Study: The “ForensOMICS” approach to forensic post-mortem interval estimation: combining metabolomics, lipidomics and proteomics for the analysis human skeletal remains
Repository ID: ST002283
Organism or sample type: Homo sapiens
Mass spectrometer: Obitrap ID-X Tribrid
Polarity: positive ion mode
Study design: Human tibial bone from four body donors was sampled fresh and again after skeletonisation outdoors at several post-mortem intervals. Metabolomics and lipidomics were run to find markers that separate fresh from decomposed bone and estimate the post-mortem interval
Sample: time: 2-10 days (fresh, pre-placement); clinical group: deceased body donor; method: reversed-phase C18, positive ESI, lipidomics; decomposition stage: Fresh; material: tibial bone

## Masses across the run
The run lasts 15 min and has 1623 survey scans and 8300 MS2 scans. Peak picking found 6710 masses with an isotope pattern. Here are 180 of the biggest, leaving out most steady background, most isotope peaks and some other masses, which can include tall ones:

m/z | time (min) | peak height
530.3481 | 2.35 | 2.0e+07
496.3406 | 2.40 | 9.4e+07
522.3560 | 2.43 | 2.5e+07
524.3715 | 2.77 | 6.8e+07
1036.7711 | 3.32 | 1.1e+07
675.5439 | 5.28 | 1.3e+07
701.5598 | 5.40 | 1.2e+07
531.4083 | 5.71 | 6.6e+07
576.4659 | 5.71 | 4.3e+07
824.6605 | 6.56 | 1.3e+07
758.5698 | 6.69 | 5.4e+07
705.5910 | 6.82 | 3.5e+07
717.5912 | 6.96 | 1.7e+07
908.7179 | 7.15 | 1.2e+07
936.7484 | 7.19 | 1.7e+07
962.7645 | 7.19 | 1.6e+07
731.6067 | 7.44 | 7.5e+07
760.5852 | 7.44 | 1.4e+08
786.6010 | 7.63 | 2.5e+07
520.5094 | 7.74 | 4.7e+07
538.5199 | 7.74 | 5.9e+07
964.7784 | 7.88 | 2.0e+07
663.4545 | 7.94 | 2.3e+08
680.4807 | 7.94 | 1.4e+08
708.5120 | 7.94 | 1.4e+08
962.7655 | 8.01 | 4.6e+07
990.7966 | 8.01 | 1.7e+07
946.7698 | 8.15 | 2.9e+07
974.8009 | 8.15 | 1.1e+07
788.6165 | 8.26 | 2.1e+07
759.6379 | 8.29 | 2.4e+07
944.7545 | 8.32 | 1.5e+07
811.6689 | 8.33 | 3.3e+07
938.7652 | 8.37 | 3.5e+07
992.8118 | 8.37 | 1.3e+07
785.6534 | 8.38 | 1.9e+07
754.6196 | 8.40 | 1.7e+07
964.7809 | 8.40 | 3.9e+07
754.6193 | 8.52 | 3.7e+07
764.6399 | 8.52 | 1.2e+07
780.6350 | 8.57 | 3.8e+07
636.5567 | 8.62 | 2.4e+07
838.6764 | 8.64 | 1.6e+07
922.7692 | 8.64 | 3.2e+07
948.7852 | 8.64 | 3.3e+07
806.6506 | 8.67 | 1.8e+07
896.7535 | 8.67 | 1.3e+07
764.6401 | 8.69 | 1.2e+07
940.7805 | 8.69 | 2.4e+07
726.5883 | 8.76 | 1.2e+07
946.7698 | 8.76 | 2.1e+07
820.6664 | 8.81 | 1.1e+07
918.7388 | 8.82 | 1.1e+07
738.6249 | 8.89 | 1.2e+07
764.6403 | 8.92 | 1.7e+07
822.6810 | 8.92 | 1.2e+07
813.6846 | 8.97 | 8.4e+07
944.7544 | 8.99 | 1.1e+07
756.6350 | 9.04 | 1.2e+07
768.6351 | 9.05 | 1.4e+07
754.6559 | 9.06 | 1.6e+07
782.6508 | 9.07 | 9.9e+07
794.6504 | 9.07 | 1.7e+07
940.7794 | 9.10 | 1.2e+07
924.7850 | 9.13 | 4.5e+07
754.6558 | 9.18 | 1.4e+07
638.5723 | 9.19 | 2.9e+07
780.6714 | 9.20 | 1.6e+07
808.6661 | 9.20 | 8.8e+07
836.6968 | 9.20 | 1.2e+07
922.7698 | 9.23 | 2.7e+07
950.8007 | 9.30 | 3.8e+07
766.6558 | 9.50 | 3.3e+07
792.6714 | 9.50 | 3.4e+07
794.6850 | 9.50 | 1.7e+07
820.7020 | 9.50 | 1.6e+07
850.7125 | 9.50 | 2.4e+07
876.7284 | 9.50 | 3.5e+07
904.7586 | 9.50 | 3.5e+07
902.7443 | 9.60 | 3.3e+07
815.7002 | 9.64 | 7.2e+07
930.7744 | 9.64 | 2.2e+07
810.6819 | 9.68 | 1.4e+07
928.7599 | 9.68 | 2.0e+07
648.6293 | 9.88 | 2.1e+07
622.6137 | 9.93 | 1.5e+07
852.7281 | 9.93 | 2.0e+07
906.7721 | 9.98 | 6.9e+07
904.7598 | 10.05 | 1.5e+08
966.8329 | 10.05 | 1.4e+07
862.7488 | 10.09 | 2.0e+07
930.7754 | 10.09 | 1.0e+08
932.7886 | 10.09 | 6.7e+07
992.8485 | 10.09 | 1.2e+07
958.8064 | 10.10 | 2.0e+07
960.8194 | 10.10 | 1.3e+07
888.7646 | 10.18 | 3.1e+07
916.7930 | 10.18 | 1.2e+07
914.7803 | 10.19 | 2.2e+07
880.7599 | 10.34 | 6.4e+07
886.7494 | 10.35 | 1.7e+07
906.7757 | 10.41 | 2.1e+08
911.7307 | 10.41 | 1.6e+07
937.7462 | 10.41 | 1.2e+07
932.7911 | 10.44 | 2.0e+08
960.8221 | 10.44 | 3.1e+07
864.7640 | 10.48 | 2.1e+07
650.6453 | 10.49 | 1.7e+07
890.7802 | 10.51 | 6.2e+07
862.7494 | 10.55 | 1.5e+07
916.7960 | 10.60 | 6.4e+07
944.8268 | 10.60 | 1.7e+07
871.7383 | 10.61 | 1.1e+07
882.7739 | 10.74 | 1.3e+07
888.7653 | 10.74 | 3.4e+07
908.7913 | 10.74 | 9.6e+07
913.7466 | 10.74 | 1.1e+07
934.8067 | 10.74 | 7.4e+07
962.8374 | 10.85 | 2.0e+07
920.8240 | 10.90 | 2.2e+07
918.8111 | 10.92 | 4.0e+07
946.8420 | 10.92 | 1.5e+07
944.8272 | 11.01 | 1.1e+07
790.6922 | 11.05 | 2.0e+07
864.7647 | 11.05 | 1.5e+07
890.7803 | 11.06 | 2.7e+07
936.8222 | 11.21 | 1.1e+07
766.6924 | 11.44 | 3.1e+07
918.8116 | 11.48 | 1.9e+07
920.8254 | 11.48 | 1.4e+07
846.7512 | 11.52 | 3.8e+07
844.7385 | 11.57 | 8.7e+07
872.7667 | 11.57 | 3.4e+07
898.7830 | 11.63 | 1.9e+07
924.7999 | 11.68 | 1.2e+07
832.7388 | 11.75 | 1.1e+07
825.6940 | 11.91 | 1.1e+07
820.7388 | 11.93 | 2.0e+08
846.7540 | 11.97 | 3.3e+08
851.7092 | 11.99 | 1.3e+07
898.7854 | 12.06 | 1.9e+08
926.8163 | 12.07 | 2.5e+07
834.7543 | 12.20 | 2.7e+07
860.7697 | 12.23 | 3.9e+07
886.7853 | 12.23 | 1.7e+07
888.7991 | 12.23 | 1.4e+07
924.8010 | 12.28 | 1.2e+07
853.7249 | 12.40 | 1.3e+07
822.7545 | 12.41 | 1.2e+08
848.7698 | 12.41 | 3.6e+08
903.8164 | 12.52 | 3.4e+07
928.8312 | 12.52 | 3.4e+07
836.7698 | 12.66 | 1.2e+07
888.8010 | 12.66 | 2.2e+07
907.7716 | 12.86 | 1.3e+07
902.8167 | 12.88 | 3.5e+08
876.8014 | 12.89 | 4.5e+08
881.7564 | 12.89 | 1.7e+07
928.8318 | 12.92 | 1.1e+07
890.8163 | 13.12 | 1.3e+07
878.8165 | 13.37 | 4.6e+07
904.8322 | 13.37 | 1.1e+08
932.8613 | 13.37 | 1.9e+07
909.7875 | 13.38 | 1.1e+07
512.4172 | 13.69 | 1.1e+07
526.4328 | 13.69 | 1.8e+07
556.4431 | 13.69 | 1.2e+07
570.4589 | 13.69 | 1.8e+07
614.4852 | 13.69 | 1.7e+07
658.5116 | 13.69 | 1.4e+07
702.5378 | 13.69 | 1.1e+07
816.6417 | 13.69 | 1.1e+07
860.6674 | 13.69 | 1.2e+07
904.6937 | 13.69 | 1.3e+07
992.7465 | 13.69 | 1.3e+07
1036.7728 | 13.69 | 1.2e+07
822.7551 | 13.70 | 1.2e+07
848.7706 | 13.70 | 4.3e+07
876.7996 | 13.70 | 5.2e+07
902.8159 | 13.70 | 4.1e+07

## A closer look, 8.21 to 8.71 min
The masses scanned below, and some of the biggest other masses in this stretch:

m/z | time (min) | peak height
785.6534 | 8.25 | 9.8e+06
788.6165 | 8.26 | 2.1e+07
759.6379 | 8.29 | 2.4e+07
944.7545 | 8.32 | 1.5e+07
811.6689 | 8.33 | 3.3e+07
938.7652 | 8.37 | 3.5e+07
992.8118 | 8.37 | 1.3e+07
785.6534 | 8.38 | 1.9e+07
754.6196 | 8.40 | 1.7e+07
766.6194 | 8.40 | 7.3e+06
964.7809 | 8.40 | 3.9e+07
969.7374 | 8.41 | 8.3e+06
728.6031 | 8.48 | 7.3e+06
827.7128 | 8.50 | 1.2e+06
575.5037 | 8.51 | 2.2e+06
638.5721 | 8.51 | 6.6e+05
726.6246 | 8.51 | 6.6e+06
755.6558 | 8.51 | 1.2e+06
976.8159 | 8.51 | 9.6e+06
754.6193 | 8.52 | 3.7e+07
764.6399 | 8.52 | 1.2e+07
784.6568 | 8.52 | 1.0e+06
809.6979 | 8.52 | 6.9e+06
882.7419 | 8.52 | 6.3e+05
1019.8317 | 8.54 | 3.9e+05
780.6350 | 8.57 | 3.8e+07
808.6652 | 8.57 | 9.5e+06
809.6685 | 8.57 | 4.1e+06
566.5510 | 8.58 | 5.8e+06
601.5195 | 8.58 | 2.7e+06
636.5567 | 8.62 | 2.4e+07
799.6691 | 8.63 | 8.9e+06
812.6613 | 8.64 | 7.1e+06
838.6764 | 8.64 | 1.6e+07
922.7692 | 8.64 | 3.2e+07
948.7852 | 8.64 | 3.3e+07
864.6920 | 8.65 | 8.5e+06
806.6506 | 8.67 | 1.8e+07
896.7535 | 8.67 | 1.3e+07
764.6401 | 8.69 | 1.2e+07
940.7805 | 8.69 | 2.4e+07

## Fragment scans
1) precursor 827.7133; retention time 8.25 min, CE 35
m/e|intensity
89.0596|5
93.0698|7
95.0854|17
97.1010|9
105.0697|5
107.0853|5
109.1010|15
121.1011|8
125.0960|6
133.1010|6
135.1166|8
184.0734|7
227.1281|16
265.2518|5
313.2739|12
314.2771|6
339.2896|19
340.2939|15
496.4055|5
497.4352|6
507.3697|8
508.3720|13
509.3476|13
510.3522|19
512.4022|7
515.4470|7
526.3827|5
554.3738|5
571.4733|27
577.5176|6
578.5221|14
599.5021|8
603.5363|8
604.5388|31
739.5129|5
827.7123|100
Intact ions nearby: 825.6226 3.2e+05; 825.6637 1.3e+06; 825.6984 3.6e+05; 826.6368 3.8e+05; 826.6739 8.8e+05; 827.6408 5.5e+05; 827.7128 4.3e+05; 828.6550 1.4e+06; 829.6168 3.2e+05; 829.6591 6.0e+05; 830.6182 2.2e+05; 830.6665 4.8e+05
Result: Small ions: 135.1166 C10H15+, 125.0960 C8H13O+, 109.1010 C8H13+, 107.0853 C8H11+, 105.0697 C8H9+, 97.1010 C7H13+, 95.0854 C7H11+, 93.0698 C7H9+, 89.0596 C4H9O2+. Possible markers: 89.0596 (polyethylene glycol unit). No formula scored well. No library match. The spectrum may be mixed.

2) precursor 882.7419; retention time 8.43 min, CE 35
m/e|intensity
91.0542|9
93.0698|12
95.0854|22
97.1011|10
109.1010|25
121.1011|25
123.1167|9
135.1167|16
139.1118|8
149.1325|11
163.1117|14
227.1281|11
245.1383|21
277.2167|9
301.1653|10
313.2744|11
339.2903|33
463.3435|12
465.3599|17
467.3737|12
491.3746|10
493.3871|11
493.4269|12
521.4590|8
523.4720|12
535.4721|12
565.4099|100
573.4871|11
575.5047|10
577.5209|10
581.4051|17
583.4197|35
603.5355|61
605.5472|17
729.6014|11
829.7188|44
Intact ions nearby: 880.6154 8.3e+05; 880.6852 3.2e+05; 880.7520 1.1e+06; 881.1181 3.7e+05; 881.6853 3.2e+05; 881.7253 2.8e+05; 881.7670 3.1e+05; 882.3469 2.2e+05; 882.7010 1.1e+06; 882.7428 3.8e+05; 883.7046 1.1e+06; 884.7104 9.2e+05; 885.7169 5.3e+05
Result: Small ions: 163.1117 C11H15O+, 149.1325 C11H17+, 139.1118 C9H15O+, 135.1167 C10H15+, 123.1167 C9H15+, 109.1010 C8H13+, 97.1011 C7H13+, 95.0854 C7H11+, 93.0698 C7H9+, 91.0542 C7H7+. No formula scored well. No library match. The spectrum may be mixed.

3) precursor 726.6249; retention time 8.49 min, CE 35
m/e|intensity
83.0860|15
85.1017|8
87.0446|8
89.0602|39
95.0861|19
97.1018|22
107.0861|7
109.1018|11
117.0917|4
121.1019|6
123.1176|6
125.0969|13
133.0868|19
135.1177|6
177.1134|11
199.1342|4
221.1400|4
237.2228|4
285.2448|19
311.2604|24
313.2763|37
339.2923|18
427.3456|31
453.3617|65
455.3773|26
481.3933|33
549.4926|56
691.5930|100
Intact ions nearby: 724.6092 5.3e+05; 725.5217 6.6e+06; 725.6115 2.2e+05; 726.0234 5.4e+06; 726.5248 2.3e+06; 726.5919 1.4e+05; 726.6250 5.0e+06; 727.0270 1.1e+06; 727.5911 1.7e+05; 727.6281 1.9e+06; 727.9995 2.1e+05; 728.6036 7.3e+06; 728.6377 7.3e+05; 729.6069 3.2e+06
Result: Ion formula probably C43H84NO7+. The spectrum may be mixed.

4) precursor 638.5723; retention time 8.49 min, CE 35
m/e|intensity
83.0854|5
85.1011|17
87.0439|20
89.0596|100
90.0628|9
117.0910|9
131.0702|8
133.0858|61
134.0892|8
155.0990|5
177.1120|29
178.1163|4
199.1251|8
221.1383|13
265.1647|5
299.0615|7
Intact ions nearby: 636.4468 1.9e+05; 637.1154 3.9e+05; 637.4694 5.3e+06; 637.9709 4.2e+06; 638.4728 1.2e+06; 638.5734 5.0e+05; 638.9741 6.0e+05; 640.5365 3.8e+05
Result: C39H76NO5+; most likely C39H72O5 as [M+NH4]+. No structure assigned. The spectrum may be mixed.
Assigned peaks:
- 83.0854 C6H11+
- 85.1011 C6H13+
- 87.0439 C4H7O2+
- 117.0910 C6H13O2+
- 131.0702 C6H11O3+

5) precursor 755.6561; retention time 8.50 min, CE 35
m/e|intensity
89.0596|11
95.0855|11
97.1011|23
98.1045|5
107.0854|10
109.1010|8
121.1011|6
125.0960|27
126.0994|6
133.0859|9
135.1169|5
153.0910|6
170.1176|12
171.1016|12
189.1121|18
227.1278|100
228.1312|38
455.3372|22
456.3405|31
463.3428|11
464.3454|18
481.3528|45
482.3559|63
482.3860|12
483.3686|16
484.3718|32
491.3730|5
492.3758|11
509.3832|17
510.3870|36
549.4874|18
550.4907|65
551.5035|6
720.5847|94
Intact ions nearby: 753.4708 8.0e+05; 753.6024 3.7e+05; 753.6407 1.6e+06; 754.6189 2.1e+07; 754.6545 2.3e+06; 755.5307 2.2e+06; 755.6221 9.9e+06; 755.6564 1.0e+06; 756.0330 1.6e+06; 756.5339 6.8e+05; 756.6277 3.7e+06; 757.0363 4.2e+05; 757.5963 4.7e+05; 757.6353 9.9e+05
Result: Small ions: 171.1016 C9H15O3+, 170.1176 C9H16NO2+, 125.0960 C8H13O+, 109.1010 C8H13+, 107.0854 C8H11+, 97.1011 C7H13+, 95.0855 C7H11+, 89.0596 C4H9O2+. No formula scored well. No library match. The spectrum may be mixed.

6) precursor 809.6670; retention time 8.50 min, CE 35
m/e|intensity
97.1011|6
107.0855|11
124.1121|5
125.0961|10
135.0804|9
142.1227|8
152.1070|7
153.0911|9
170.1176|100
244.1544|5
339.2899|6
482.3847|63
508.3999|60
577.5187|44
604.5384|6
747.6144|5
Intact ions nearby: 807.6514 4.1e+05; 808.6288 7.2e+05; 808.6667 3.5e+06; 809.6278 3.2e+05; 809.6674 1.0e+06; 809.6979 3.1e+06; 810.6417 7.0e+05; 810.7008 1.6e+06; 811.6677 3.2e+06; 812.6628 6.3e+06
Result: Tentatively the lipid HexCer 42:2;O3 (C48H91NO9, [M+H-H2O]+). The selected precursor is its M+1 isotope peak. The spectrum may be mixed.

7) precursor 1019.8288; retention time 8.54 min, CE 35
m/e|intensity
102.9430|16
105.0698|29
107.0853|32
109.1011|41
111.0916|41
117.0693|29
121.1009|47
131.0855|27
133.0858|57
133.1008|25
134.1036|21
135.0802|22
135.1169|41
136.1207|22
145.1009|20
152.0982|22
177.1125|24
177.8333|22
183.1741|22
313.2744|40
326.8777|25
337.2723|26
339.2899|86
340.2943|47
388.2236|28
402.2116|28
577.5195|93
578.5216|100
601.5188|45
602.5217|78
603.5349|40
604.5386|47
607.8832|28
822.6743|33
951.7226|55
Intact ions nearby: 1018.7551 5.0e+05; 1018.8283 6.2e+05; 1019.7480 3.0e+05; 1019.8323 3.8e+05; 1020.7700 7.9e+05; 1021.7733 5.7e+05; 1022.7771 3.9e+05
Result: Small ions: 145.1009 C11H13+, 135.1169 C10H15+, 131.0855 C10H11+, 117.0693 C9H9+, 111.0916 C6H11N2+, 109.1011 C8H13+, 107.0853 C8H11+, 105.0698 C8H9+. No formula scored well. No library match.

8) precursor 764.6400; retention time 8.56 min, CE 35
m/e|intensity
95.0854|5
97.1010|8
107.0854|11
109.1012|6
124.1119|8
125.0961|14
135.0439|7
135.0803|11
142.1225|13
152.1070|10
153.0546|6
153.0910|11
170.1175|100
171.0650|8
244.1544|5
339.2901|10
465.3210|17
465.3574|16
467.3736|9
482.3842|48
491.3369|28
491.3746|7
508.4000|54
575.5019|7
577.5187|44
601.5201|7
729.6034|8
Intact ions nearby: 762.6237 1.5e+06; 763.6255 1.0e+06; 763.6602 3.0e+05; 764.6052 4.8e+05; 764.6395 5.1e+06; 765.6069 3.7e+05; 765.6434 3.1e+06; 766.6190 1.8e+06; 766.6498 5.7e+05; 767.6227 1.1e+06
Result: C46H86NO7+; most likely C46H85NO7 as [M+H]+. No structure assigned. Likely class: Glycerolipids.
Assigned peaks:
- 95.0854 C7H11+
- 97.1010 C7H13+
- 107.0854 C8H11+
- 109.1012 C8H13+
- 124.1119 C8H14N+
- 125.0961 C8H13O+
- 135.0439 C8H7O2+
- 135.0803 C9H11O+
- 142.1225 C8H16NO+
- 152.1070 C9H14NO+
- 153.0546 C8H9O3+
- 153.0910 C9H13O2+
- 170.1175 C9H16NO2+
- 171.0650 C8H11O4+
- 244.1544 C12H22NO4+
- 339.2901 C21H39O3+
- 465.3210 C27H45O6+
- 465.3574 C28H49O5+
- 467.3736 C28H51O5+
- 482.3842 C28H52NO5+
- 491.3746 C30H51O5+
- 508.4000 C30H54NO5+
- 575.5019 C37H67O4+ (C9H19NO3 lost)
- 577.5187 C37H69O4+ (C9H17NO3 lost)
- 601.5201 C39H69O4+ (C7H17NO3 lost)
- 729.6034 C46H81O6+ (H2O + NH3 lost)
Chance of each structure for C46H85NO7 [M+H]+:
- CCCCCCCCC=CCCCCCCCC(=O)OC(COC(=O)CCCCCCCCCCCCCCC)COC(=O)CCCCCCCC(N)=O (in silico) (0.08)
- CCCCCCCCC=CCCCCCCCC(=O)OCC(COC(=O)CCCCCCCCCCCCCCC)OC(=O)CCCCCCCC(N)=O (in silico) (0.05)
- CCCCCCCCC=CCCCCCCCC(=O)OCC(COC(=O)CCCCCCCC(N)=O)OC(=O)CCCCCCCCCCCCCCC (in silico) (0.03)
- something else (0.84)

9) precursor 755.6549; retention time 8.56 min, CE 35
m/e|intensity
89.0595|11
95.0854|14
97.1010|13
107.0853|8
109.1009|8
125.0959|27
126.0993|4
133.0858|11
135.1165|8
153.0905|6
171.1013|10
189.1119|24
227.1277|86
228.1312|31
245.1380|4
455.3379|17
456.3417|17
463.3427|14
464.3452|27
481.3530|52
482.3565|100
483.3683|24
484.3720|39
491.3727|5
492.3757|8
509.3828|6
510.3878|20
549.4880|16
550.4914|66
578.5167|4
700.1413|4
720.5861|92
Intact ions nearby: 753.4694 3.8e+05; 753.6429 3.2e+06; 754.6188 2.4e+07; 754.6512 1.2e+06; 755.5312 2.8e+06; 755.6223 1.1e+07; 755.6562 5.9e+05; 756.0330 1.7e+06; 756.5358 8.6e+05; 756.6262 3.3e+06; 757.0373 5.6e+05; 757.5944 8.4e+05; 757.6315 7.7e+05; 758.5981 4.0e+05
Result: Small ions: 135.1165 C10H15+, 109.1009 C8H13+, 107.0853 C8H11+, 97.1010 C7H13+, 95.0854 C7H11+, 89.0595 C4H9O2+. No formula scored well. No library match. The spectrum may be mixed.

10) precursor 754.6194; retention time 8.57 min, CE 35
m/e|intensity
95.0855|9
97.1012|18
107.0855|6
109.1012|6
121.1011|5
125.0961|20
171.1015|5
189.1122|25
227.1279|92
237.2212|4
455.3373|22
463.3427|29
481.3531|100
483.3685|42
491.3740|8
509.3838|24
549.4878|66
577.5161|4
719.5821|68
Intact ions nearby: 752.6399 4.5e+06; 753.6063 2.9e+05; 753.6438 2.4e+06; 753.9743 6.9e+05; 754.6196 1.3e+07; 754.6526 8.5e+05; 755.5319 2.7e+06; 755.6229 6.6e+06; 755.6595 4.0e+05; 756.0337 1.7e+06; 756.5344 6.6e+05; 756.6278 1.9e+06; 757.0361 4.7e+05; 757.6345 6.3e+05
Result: Ion formula probably C44H84NO8+.
Assigned peaks:
- 95.0855 C7H11+
- 97.1012 C7H13+
- 107.0855 C8H11+
- 109.1012 C8H13+
- 125.0961 C8H13O+
- 171.1015 C9H15O3+
- 189.1122 C9H17O4+
- 227.1279 C12H19O4+
- 237.2212 C16H29O+
- 455.3373 C26H47O6+
- 481.3531 C28H49O6+
- 483.3685 C28H51O6+
- 509.3838 C30H53O6+
- 549.4878 C35H65O4+
- 577.5161 C37H69O4+ (C7H15NO4 lost)
- 719.5821 C44H79O7+ (H2O + NH3 lost)

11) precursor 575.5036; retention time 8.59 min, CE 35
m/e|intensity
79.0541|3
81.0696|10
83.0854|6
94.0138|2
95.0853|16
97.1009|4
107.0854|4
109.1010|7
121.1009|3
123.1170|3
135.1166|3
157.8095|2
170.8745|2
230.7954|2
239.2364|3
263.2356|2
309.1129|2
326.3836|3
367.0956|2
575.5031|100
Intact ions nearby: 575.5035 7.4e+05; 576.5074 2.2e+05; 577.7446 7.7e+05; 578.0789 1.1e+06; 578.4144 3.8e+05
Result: C37H67O4+; most likely C37H68O5 as [M+H-H2O]+. No structure assigned. Likely class: Glycerolipids.
Assigned peaks:
- 79.0541 C6H7+
- 81.0696 C6H9+
- 83.0854 C6H11+
- 95.0853 C7H11+
- 97.1009 C7H13+
- 107.0854 C8H11+
- 109.1010 C8H13+
- 123.1170 C9H15+
- 135.1166 C10H15+
- 239.2364 C16H31O+
- 263.2356 C18H31O+
- 575.5031 precursor

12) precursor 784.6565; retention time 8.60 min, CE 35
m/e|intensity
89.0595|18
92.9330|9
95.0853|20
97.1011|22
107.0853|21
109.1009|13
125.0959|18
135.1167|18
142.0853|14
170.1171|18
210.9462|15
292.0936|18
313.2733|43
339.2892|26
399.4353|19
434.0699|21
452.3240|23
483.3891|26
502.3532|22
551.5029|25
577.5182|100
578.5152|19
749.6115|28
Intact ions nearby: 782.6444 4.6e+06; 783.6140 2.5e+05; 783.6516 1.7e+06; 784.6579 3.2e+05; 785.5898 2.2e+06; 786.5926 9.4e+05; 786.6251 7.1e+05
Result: Tentatively the lipid HexCer 40:2;O2 (C46H87NO8, [M+H]+). The selected precursor is its M+2 isotope peak.

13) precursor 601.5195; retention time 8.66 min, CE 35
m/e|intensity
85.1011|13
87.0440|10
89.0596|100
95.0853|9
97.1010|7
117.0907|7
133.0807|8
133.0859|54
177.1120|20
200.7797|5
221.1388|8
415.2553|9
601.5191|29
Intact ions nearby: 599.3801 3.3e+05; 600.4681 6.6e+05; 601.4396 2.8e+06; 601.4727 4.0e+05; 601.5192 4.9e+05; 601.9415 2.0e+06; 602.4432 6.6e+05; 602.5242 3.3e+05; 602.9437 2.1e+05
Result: Composition C39H69O4+; not identified further. Another ion of the same compound would help confirm this.
Assigned peaks:
- 85.1011 C6H13+
- 87.0440 C4H7O2+
- 95.0853 C7H11+
- 97.1010 C7H13+
- 117.0907 C6H13O2+
- 601.5191 precursor

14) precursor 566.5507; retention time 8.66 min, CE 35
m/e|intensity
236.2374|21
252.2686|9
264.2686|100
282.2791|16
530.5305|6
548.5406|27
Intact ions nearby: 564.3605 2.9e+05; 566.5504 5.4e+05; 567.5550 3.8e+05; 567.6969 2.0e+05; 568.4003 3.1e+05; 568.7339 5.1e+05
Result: Cer 18:1;O2/18:0, C36H71NO3, [M+H]+; ceramide by its class-specific fragments.
Assigned peaks:
- 236.2374 C16H30N+
- 252.2686 C17H34N+
- 264.2686 C18H34N+
- 282.2791 C18H36NO+
- 530.5305 C36H68NO+ (2 H2O lost)
- 548.5406 C36H70NO2+ (H2O lost)

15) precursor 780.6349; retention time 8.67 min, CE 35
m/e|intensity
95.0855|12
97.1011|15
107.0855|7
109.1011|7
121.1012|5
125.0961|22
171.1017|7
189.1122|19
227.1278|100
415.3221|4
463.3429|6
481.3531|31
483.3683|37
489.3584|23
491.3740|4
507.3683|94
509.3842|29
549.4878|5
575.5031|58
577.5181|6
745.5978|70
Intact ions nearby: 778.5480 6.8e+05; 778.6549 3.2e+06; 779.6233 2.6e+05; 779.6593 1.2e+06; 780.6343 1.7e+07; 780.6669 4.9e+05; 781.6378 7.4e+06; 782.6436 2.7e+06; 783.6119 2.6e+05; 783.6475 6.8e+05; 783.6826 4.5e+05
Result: Ion formula probably C46H86NO8+.
Assigned peaks:
- 95.0855 C7H11+
- 97.1011 C7H13+
- 107.0855 C8H11+
- 109.1011 C8H13+
- 125.0961 C8H13O+
- 171.1017 C9H15O3+
- 189.1122 C9H17O4+
- 227.1278 C12H19O4+
- 415.3221 C27H43O3+
- 463.3429 C28H47O5+
- 481.3531 C28H49O6+
- 483.3683 C28H51O6+
- 491.3740 C30H51O5+
- 507.3683 C30H51O6+
- 509.3842 C30H53O6+
- 549.4878 C35H65O4+
- 575.5031 C37H67O4+
- 577.5181 C37H69O4+
- 745.5978 C46H81O7+ (H2O + NH3 lost)

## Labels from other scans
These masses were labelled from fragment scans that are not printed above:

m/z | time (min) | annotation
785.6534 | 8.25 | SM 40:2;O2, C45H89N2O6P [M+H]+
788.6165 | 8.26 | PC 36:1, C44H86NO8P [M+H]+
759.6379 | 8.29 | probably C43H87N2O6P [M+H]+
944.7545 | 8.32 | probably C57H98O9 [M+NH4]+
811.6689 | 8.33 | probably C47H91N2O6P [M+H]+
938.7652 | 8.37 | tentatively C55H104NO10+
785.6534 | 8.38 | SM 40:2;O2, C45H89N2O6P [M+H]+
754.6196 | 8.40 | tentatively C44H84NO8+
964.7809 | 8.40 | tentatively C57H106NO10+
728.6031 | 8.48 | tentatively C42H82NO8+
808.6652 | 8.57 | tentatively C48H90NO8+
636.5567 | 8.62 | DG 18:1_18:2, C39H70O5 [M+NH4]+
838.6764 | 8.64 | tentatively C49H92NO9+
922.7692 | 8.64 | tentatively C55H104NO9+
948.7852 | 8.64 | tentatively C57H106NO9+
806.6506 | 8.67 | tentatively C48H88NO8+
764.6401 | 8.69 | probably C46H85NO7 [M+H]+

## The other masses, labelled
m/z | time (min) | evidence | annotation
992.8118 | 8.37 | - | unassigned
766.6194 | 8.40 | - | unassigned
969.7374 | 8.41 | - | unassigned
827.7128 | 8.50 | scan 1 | unassigned
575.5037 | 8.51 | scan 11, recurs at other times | probably C37H68O5 [M+H-H2O]+ (perhaps background, or a peak's tail)
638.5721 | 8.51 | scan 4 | probably C39H72O5 [M+NH4]+ (the spectrum may be mixed)
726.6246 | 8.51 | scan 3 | tentatively C43H84NO7+ (the spectrum may be mixed)
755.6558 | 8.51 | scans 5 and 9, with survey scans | probably an isotope peak of 754.6527
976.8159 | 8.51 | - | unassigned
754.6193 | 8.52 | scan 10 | tentatively C44H84NO8+
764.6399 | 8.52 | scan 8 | probably C46H85NO7 [M+H]+
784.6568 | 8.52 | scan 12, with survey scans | probably an isotope peak of 783.6520
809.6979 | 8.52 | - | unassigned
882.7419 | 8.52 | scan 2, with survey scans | probably an isotope peak of 879.7447
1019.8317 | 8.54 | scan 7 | unassigned
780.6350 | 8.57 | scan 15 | tentatively C46H86NO8+
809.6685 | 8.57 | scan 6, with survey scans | probably an isotope peak of 808.6652
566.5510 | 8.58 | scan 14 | Cer 18:1;O2/18:0, C36H71NO3 [M+H]+
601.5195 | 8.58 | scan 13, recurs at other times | probably C39H69O4+ (perhaps background, or a peak's tail)
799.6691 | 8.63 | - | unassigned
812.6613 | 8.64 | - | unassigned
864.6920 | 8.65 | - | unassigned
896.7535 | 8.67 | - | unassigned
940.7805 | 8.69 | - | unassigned